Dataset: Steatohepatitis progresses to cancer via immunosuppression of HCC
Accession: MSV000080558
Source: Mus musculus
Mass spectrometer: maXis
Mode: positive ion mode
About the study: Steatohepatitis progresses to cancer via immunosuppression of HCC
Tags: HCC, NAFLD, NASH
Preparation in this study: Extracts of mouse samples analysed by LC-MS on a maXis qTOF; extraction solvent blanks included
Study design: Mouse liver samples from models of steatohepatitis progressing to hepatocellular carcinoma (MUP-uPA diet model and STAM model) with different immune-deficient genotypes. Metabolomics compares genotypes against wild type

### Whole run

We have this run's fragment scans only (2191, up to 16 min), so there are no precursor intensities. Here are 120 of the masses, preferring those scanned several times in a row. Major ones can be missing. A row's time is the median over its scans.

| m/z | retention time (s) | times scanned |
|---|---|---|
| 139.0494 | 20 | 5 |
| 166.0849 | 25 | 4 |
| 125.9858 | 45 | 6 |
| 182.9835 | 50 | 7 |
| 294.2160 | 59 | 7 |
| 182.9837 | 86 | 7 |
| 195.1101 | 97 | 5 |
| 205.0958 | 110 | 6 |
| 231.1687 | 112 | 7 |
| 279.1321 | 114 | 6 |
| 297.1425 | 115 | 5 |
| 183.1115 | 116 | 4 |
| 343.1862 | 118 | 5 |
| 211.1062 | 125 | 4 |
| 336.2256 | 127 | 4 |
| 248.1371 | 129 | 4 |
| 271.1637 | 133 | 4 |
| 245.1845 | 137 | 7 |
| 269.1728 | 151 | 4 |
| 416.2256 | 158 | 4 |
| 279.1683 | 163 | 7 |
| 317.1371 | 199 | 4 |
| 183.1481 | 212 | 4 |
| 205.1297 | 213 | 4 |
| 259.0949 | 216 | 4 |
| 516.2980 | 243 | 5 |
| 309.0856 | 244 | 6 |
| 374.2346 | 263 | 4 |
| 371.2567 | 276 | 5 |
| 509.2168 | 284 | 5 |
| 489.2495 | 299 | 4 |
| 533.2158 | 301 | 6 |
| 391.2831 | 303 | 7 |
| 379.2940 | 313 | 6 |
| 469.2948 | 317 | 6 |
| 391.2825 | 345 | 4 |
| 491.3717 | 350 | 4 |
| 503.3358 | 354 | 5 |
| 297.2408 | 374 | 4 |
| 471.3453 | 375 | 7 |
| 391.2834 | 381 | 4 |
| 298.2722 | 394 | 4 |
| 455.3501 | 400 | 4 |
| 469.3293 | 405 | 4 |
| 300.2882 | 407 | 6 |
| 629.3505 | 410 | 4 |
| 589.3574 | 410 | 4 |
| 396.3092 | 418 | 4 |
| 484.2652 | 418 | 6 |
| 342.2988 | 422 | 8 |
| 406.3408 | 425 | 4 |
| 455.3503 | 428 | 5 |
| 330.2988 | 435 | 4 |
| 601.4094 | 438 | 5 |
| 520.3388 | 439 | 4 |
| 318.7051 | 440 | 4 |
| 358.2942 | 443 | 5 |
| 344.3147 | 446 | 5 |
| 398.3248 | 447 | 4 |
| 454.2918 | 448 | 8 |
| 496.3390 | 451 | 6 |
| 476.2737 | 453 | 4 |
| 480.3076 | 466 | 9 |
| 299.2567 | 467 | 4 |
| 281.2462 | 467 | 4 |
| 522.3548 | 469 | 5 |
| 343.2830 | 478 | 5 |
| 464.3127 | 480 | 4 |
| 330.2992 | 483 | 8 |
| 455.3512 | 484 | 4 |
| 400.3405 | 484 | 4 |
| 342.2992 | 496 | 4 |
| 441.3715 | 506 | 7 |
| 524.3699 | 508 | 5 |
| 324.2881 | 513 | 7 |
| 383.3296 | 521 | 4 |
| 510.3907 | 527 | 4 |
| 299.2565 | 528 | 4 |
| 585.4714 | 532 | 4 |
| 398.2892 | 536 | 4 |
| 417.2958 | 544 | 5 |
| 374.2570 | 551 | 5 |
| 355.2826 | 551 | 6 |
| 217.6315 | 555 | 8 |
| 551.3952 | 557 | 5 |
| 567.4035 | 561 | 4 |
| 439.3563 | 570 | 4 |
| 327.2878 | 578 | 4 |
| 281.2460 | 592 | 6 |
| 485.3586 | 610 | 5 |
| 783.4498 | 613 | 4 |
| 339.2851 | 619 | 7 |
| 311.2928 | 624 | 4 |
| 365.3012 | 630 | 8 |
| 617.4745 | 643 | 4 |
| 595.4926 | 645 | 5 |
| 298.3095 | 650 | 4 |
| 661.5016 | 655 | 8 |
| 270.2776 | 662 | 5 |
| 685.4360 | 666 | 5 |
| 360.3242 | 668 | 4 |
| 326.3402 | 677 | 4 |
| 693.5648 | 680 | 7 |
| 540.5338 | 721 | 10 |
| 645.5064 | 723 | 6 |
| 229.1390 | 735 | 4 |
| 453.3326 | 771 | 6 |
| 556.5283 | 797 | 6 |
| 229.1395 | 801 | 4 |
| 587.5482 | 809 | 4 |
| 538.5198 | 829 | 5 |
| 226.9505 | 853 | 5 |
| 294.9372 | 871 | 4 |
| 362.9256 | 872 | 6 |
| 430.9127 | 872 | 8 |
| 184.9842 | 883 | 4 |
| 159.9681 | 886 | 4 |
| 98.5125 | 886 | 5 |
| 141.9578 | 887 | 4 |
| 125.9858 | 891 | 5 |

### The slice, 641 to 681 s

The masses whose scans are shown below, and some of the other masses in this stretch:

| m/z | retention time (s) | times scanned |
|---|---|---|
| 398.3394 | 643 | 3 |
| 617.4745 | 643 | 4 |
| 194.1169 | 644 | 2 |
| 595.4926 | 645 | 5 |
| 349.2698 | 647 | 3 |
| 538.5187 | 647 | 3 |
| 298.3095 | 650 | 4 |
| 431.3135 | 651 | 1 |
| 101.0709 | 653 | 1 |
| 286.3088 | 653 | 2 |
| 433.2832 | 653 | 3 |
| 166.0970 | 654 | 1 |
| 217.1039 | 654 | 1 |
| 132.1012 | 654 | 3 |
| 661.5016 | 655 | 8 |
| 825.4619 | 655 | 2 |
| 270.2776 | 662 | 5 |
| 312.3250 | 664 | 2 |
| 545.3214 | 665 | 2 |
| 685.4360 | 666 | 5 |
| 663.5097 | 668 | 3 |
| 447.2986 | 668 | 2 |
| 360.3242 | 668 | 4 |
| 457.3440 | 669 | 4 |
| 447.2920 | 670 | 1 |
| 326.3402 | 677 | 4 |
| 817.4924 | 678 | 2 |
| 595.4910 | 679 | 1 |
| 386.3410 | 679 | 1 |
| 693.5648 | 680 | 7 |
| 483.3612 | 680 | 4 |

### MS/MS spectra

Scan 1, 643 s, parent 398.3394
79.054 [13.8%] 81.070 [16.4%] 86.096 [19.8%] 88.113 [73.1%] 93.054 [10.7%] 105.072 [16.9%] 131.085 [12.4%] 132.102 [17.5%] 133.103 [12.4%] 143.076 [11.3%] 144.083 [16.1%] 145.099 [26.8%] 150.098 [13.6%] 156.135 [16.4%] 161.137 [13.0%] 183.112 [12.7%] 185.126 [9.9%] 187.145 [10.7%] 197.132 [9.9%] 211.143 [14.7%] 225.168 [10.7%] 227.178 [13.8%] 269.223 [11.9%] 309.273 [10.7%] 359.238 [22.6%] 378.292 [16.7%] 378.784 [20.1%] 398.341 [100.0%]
The ion is C27H44NO+. This scan alone may not settle the call.

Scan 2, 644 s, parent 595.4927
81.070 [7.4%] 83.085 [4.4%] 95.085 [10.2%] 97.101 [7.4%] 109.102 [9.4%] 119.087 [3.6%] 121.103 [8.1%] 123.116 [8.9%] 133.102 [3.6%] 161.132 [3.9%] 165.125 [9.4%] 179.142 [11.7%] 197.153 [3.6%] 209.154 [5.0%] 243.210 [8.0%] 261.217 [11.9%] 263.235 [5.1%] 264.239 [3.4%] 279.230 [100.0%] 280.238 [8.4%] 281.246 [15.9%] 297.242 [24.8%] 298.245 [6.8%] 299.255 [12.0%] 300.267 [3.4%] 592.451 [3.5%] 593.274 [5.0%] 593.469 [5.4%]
Ion C36H67O6+, likely [M+H]+ of C36H66O6; structure open.
Ranked candidates for C36H66O6 [M+H]+:
- CCCCCCC(O)CC1OC1CCCCCCCC(=O)OC(CC=CCCCCCCCC(=O)O)CCCCCC, p=7%
- none of these, p=93%

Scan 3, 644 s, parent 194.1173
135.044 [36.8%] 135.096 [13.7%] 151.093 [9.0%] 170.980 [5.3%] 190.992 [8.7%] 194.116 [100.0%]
Best ion formula, uncertain: C11H16NO2+.

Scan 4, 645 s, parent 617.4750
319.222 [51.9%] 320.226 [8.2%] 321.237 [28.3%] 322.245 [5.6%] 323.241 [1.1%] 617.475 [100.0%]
Appears at about the same time as scan 2, and the two masses fit one molecule, C36H66O6, as [M+H]+ there and [M+Na]+ here. The ion is then C36H66NaO6+.

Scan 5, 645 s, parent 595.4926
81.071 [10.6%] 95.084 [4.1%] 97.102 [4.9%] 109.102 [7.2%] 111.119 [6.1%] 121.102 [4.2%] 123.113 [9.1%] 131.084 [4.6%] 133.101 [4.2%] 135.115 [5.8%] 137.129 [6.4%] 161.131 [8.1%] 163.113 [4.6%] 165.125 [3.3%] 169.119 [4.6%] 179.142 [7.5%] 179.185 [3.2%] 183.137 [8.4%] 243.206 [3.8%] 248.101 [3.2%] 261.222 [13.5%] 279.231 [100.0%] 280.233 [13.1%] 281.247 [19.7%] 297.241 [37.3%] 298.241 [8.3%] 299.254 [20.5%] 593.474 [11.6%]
Ion C36H67O6+, likely [M+H]+ of C36H66O6; structure open.
Ranked candidates for C36H66O6 [M+H]+:
- CCCCCCC(O)CC1OC1CCCCCCCC(=O)OC(CC=CCCCCCCCC(=O)O)CCCCCC, p=7%
- none of these, p=93%

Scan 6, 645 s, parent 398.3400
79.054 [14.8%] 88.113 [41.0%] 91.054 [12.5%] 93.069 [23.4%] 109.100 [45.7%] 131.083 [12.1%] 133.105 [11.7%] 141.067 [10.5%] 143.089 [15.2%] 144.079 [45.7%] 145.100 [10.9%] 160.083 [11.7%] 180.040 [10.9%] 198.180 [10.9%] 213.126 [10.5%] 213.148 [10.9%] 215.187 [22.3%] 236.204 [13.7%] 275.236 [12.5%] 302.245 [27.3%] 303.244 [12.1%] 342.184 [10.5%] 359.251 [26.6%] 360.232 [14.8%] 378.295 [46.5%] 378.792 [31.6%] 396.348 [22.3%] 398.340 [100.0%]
The ion is C27H44NO+. This scan alone may not settle the call.

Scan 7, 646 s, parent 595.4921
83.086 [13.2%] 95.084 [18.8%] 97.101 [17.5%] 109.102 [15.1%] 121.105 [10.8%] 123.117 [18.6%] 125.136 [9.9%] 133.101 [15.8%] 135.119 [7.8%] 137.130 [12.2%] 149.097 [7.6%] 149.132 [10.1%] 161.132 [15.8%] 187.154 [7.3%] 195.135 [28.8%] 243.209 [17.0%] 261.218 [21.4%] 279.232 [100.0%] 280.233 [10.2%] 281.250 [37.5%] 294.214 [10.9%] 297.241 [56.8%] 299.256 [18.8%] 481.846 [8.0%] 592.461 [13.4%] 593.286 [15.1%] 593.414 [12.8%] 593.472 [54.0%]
Ion C36H67O6+, likely [M+H]+ of C36H66O6; structure open.
Ranked candidates for C36H66O6 [M+H]+:
- CCCCCCC(O)CC1OC1CCCCCCCC(=O)OC(CC=CCCCCCCCC(=O)O)CCCCCC, p=7%
- none of these, p=93%

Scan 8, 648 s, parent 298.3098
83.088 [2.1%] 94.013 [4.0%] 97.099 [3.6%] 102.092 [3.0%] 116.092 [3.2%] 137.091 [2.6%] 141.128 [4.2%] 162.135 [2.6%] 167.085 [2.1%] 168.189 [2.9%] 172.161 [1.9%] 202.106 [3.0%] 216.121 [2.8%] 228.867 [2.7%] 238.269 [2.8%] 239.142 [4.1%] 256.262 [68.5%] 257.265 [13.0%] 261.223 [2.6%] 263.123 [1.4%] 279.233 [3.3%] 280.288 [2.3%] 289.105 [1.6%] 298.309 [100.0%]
Ion C19H40NO+, likely [M+H]+ of C19H39NO; structure open. Class: Fatty Acyls. This scan alone may not settle the call.

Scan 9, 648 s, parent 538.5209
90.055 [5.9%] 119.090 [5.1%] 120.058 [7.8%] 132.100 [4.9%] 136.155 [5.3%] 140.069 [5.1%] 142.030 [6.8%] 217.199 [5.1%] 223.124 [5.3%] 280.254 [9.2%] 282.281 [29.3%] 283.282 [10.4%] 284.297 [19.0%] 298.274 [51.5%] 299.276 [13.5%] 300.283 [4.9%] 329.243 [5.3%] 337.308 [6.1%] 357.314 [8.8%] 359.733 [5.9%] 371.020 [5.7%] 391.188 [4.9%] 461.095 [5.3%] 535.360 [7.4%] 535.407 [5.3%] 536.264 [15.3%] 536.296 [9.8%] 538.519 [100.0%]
Small ions: 90.055 C3H8NO2+.

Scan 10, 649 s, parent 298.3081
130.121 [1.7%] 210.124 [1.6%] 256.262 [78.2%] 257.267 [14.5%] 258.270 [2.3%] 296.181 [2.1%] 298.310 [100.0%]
Ion C19H40NO+, likely [M+H]+ of C19H39NO; structure open. Class: Fatty Acyls. This scan alone may not settle the call.

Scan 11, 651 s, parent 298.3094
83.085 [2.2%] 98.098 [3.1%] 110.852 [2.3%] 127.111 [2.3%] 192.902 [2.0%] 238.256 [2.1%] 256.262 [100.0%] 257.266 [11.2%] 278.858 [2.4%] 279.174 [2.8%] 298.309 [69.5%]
Ion C19H40NO+, likely [M+H]+ of C19H39NO; structure open.

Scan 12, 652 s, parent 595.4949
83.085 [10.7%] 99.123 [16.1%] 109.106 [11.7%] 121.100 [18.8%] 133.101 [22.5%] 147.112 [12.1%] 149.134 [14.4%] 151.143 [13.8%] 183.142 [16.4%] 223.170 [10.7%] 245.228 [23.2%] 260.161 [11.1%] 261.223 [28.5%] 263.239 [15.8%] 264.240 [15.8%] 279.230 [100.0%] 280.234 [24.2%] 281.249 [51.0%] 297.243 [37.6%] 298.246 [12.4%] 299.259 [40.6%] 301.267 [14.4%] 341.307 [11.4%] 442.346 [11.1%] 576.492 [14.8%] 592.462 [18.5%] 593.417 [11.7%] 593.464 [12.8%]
Best ion formula, uncertain: C36H67O6+.

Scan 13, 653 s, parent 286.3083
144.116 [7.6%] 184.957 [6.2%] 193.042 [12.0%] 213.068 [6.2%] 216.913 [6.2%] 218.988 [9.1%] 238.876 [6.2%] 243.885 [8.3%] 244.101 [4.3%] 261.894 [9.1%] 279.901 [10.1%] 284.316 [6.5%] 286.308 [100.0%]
Best ion formula, uncertain: C18H40NO+. This scan alone may not settle the call.

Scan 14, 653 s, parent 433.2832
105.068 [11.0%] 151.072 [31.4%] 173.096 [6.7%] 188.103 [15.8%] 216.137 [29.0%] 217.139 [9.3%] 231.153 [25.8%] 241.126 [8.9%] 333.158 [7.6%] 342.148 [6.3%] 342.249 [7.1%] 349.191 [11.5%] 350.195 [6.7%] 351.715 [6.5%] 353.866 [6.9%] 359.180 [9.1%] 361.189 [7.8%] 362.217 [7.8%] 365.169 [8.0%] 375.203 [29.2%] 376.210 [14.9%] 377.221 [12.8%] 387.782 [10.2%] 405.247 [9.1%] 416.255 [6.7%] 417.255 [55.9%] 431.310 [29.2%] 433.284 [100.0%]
The ion is C28H37N2O2+. This scan alone may not settle the call.

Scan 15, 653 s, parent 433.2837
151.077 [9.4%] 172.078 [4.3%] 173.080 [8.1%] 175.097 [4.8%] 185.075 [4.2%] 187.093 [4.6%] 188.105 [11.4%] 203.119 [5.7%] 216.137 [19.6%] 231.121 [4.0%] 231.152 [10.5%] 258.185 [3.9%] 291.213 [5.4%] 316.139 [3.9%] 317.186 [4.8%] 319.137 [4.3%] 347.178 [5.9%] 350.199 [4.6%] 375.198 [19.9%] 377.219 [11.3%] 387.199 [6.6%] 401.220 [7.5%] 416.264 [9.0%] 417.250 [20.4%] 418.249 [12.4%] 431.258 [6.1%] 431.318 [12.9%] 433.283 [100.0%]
The ion is C28H37N2O2+. This scan alone may not settle the call.

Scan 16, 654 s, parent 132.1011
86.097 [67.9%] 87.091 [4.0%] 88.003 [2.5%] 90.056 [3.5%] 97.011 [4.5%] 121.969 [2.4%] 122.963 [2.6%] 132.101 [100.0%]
[M+H]+ of C6H13NO2; a weak lead is Leucine, CC(C)CC(N)C(=O)O or something close to it. Class: Carboxylic acids and derivatives. This scan alone may not settle the call.

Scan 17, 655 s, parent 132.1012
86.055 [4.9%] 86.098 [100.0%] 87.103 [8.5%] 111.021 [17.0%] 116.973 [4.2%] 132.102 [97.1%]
[M+H]+ of C6H13NO2; a weak lead is Leucine, CC(C)CC(N)C(=O)O or something close to it. Class: Carboxylic acids and derivatives.

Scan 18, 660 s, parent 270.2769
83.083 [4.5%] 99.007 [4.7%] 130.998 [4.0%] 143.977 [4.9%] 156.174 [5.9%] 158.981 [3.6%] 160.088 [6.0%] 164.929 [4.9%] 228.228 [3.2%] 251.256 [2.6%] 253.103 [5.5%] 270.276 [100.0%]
Best ion formula, uncertain: C17H36NO+. This scan alone may not settle the call.

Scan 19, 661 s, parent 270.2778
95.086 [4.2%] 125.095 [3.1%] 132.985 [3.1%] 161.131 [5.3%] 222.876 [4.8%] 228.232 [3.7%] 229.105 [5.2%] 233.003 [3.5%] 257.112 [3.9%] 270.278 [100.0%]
Best ion formula, uncertain: C17H36NO+. This scan alone may not settle the call.

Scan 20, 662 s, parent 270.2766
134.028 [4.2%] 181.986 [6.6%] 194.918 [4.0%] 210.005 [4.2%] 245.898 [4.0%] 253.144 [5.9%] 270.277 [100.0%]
Best ion formula, uncertain: C17H36NO+. This scan alone may not settle the call.

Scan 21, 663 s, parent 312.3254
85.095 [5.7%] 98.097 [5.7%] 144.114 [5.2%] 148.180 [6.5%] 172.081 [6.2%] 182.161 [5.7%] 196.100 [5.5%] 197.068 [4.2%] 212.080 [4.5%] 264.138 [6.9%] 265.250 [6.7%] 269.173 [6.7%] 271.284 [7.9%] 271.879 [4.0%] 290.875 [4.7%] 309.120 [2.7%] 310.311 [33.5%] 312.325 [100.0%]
Best ion formula, uncertain: C20H42NO+. This scan alone may not settle the call.

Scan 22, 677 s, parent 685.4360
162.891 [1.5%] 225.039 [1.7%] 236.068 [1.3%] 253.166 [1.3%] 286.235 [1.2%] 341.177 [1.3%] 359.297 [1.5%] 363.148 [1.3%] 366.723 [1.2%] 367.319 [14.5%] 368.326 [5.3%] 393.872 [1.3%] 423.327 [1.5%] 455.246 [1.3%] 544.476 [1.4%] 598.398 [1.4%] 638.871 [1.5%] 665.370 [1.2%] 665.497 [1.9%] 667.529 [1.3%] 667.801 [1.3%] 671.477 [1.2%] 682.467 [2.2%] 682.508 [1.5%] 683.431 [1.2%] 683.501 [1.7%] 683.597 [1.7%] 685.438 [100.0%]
Best ion formula, uncertain: C42H63NaO4P+. This ion alone may not settle the call.

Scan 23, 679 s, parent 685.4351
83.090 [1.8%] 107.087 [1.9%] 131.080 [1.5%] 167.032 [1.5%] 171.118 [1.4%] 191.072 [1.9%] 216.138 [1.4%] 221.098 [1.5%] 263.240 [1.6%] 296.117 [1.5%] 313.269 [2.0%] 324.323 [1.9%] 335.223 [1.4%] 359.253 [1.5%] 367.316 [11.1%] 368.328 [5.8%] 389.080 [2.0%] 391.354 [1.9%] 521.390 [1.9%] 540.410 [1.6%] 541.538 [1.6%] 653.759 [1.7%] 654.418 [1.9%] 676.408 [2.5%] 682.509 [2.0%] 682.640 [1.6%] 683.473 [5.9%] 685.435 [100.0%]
The ion is C42H63NaO4P+. This ion alone may not settle the call.

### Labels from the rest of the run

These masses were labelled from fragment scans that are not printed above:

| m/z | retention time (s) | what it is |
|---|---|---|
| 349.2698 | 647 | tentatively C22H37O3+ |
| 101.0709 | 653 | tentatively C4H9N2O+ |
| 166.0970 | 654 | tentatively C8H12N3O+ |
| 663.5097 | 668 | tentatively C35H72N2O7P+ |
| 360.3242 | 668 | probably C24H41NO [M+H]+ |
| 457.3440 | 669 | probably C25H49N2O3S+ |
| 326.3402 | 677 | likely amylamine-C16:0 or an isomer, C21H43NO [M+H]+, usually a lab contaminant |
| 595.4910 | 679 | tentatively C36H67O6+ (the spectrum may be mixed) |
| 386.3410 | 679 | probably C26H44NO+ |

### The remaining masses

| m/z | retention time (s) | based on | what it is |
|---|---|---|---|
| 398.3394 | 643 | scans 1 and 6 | probably C27H44NO+ |
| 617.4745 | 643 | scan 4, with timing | probably [M+Na]+ of the molecule that gives 595.4926 (C36H66O6) |
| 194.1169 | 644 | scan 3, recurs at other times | tentatively C11H16NO2+ (perhaps background, or a peak's tail) |
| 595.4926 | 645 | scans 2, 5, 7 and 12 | probably C36H66O6 [M+H]+ |
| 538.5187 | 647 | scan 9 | unassigned |
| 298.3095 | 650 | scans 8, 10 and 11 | probably C19H39NO [M+H]+ |
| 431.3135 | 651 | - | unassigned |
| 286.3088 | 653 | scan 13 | tentatively C18H40NO+ |
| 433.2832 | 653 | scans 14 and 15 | probably C28H37N2O2+ |
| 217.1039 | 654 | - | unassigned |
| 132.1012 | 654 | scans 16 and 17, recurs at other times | tentatively Leucine or an isomer, C6H13NO2 [M+H]+ (perhaps background, or a peak's tail) |
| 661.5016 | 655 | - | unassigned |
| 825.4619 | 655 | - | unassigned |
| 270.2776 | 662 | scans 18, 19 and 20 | tentatively C17H36NO+ |
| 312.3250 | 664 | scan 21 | tentatively C20H42NO+ |
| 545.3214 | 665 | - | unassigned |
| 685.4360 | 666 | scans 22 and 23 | tentatively C42H63NaO4P+ |
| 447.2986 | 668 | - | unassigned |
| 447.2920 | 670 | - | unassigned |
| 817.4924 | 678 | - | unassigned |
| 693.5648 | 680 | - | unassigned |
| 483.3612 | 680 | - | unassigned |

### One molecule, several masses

- At 645 s, 2 masses probably come from one molecule, C36H66O6: 595.4926 [M+H]+ and 617.4745 [M+Na]+.